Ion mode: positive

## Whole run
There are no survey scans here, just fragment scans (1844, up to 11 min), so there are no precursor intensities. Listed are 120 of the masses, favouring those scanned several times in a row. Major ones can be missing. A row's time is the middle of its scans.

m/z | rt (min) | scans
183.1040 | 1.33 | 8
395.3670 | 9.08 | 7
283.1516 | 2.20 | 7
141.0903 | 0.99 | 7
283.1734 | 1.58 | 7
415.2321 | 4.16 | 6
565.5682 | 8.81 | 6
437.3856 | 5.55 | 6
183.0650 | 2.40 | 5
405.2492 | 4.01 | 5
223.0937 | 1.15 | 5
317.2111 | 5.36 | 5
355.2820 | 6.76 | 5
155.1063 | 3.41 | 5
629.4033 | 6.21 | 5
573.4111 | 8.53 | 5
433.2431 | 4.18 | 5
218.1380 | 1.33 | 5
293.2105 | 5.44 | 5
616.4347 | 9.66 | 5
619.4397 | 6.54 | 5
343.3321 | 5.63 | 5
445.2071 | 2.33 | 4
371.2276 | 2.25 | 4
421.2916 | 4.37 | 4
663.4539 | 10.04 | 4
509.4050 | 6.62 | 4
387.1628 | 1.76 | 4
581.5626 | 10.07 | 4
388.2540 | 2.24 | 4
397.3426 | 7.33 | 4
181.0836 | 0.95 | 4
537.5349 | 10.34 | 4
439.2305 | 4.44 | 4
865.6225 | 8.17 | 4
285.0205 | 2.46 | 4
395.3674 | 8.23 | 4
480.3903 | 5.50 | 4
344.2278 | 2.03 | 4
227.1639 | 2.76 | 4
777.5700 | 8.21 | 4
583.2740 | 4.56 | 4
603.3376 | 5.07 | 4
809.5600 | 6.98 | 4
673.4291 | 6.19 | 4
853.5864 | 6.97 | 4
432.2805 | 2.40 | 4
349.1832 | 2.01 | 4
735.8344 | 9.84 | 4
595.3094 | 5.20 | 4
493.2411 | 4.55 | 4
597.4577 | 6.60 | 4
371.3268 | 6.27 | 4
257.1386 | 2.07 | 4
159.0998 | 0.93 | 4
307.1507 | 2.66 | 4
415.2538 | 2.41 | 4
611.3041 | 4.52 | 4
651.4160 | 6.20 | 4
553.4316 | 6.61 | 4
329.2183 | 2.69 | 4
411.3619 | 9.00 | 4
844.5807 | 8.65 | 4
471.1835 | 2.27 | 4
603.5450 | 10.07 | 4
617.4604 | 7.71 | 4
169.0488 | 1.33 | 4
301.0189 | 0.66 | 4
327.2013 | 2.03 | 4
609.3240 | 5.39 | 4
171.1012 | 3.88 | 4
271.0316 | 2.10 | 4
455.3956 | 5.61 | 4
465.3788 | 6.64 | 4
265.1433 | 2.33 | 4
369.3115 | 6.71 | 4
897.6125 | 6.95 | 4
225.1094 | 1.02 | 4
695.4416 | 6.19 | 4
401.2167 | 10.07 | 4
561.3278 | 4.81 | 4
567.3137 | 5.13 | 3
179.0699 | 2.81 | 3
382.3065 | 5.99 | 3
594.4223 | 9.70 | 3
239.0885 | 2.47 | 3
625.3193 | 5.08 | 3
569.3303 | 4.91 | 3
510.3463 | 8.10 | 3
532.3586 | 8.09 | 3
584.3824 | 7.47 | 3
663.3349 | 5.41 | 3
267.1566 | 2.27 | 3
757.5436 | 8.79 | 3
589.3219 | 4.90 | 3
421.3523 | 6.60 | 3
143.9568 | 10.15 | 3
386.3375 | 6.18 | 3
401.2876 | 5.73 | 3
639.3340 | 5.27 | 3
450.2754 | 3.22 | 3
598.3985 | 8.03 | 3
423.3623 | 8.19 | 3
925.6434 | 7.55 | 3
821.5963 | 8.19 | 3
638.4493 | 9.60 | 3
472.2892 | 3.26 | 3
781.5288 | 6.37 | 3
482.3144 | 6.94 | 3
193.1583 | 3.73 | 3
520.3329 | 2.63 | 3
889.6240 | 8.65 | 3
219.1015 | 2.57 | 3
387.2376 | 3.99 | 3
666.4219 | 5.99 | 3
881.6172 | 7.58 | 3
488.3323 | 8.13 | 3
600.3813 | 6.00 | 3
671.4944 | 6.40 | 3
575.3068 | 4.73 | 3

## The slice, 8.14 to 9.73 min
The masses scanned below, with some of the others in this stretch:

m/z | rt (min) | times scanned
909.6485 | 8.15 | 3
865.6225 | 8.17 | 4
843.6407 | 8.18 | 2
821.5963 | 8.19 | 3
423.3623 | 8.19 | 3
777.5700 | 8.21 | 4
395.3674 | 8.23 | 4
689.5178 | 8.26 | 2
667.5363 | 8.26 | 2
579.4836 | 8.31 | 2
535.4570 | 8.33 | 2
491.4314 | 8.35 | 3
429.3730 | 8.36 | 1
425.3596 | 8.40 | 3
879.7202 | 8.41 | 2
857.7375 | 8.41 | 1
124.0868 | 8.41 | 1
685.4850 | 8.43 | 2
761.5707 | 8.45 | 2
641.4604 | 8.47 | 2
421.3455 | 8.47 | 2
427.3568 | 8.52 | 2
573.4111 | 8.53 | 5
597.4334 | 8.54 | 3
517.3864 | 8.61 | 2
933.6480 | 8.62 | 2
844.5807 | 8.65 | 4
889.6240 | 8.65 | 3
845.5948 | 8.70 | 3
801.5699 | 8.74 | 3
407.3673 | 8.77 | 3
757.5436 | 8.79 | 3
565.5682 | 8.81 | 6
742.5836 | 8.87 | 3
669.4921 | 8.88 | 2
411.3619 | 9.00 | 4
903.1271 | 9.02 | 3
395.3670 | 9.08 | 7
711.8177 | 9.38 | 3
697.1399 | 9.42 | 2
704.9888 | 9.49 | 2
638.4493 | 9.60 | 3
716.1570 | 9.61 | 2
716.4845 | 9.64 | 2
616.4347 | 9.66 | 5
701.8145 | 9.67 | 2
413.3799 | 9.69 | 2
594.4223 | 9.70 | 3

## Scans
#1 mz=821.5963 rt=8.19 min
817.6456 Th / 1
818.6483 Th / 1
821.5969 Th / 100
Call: Tentative composition C42H86NaO13+. This ion alone may not settle the call.

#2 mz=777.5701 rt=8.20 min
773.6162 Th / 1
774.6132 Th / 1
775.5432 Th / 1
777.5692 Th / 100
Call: Tentative composition C40H82NaO12+. This ion alone may not settle the call.

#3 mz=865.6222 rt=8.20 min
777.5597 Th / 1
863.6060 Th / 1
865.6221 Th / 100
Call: Tentative composition C44H90NaO14+. This ion alone may not settle the call.

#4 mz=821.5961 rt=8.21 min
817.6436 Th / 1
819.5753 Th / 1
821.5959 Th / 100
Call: Tentative composition C42H86NaO13+. This ion alone may not settle the call.

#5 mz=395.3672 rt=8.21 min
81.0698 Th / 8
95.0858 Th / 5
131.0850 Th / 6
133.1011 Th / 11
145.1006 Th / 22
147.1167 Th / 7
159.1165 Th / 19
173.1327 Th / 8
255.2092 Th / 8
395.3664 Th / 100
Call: Tentative composition C29H47+.
Peak formulas, by exact mass: 395.3664 C29H47+ precursor | 255.2092 C19H27+ (C10H20 lost) | 173.1327 C13H17+ | 159.1165 C12H15+ | 147.1167 C11H15+ | 145.1006 C11H13+ | 133.1011 C10H13+ | 131.0850 C10H11+ | 95.0858 C7H11+ | 81.0698 C6H9+
Possible structures (probability): Ikshusterol, CCC(CCC(C)C1CCC2C3C(O)C=C4CC(O)CCC4(C)C3CCC12C)C(C)C as [M+H-2H2O]+ (0.19) | Stigmast-4-ene-3,6-diol, CCC(CCC(C)C1CCC2C3CC(O)C4=CC(O)CCC4(C)C3CCC12C)C(C)C as [M+H-2H2O]+ (0.04) | CCC(CCC(C)C1CCC2C3C=CC4=CC=CCC4(C)C3CCC12C)C(C)C as [M+H]+ (0.04) | other (0.73)

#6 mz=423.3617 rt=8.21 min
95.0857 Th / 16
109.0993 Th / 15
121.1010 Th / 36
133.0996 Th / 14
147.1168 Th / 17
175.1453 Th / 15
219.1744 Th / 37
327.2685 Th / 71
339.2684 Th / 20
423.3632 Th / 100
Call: Ion C30H47O+, likely [M+H]+ of C30H46O; structure open.
Peak formulas, by exact mass: 423.3632 C30H47O+ precursor | 339.2684 C24H35O+ (C6H12 lost) | 327.2685 C23H35O+ (C7H12 lost) | 219.1744 C15H23O+ | 147.1168 C11H15+ | 121.1010 C9H13+ | 95.0857 C7H11+

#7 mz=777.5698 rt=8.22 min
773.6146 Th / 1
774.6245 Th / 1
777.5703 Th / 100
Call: The ion is C40H82NaO12+. This ion alone may not settle the call.

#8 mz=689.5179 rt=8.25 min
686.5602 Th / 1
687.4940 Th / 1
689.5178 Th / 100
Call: Tentative composition C36H74NaO10+. This ion alone may not settle the call.

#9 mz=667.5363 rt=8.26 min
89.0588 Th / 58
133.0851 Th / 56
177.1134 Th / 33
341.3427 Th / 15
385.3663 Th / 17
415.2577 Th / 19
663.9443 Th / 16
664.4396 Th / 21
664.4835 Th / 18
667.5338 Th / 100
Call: Tentative composition C36H75O10+. A better scan would help confirm this.

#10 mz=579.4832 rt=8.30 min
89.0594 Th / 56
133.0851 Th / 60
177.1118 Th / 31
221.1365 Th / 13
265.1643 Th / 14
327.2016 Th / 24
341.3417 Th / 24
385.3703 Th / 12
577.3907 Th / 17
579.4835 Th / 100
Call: Ion C32H67O8+, likely [M+H]+ of C32H66O8; structure open. A better scan would help confirm this.
Peak formulas, by exact mass: 579.4835 C32H67O8+ precursor | 341.3417 C22H45O2+ | 327.2016 C14H31O8+ | 265.1643 C12H25O6+
Possible structures for C32H66O8 [M+H]+ (probability): CCCCCCCCCCCCCCCCCCOCCOCCOCCOCCOCCOCCOCCO (0.41) | other (0.59)

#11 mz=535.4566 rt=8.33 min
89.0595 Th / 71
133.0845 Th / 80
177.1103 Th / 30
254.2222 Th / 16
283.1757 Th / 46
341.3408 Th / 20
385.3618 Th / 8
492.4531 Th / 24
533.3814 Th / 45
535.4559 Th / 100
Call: Ion C30H63O7+, likely [M+H]+ of C30H62O7; structure open.

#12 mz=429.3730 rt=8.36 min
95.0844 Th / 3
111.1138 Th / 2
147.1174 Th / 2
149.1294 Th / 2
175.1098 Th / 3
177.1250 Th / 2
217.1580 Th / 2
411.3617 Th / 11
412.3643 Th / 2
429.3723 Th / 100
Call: The ion is C29H49O2+.

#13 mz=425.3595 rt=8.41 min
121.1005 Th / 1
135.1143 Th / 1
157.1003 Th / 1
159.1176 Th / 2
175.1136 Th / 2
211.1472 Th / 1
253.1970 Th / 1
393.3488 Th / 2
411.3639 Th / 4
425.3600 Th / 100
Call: The ion is C24H50NaO4+. This ion alone may not settle the call.

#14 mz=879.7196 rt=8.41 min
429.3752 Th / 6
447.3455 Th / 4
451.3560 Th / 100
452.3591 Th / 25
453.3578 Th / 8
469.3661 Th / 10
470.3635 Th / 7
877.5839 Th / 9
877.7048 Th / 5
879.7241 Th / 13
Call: Tentative composition C58H96NaO4+.
Peak formulas, by exact mass: 879.7241 C58H96NaO4+ precursor | 451.3560 C31H47O2+

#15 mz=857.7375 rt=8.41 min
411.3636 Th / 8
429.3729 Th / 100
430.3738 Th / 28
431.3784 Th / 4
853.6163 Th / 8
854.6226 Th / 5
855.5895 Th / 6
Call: Tentative composition C58H97O4+.
Peak formulas, by exact mass: 429.3729 C29H49O2+

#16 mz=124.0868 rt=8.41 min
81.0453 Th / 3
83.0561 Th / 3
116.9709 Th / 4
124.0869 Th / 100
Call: Ion C6H10N3+, likely [M+H]+ of C6H9N3; structure open.

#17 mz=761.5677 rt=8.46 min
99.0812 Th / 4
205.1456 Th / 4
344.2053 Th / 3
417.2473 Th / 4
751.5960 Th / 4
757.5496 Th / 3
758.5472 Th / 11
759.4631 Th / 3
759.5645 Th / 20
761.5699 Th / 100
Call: Formula: undetermined. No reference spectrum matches.

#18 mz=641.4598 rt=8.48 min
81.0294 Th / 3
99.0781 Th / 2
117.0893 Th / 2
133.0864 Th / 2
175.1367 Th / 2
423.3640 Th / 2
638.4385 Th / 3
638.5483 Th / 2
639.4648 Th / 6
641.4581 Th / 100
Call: By mass alone: 133.0864 C6H13O3+. Formula: undetermined. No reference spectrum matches.

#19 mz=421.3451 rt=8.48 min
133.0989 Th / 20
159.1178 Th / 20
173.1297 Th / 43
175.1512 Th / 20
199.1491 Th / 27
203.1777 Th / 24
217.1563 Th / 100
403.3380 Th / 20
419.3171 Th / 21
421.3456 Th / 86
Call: Tentative composition C30H45O+. A better scan would help confirm this. Much of the strong signal is not assigned to this ion.

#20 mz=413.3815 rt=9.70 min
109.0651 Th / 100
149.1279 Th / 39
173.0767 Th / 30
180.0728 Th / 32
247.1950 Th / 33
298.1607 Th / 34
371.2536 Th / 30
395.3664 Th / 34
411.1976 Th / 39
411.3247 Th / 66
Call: By mass alone: 149.1279 C6H17N2O2+, 109.0651 C7H9O+. Formula: undetermined. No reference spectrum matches.

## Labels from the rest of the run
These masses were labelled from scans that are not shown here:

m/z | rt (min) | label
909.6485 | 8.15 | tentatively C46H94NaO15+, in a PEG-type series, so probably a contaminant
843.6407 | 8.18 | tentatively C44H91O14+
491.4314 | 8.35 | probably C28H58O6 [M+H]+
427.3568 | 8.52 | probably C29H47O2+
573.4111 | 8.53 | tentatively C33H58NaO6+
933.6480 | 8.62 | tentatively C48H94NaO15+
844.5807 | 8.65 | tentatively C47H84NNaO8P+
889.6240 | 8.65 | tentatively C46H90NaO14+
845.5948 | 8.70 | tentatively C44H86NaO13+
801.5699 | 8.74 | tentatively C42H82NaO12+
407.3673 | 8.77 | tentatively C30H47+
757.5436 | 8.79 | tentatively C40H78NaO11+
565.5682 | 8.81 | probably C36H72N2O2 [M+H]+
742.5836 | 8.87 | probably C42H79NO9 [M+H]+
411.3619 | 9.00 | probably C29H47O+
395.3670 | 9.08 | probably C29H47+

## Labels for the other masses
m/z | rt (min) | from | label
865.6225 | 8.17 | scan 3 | tentatively C44H90NaO14+, in a PEG-type series, so probably a contaminant
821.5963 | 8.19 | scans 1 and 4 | tentatively C42H86NaO13+, in a PEG-type series, so probably a contaminant
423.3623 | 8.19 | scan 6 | probably C30H46O [M+H]+
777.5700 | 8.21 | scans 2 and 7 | tentatively C40H82NaO12+, in a PEG-type series, so probably a contaminant
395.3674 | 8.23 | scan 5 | tentatively C29H47+
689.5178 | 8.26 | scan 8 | tentatively C36H74NaO10+, in a PEG-type series, so probably a contaminant
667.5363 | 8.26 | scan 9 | tentatively C36H75O10+
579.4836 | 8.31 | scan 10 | probably C32H66O8 [M+H]+
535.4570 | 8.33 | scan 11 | probably C30H62O7 [M+H]+
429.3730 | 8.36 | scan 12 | probably C29H49O2+
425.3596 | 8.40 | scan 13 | probably C24H50NaO4+
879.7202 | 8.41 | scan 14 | tentatively C58H96NaO4+
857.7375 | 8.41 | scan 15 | tentatively C58H97O4+
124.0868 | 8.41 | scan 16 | probably C6H9N3 [M+H]+
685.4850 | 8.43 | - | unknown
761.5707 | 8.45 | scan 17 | unknown
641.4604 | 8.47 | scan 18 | unknown
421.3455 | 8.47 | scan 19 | tentatively C30H45O+ (the spectrum may be mixed)
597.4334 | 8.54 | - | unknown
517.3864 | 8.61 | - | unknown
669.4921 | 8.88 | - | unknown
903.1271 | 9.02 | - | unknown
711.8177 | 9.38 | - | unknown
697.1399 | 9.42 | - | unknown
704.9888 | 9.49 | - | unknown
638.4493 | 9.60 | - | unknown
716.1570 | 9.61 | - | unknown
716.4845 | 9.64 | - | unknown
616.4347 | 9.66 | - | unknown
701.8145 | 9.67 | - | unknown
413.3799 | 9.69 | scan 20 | unknown
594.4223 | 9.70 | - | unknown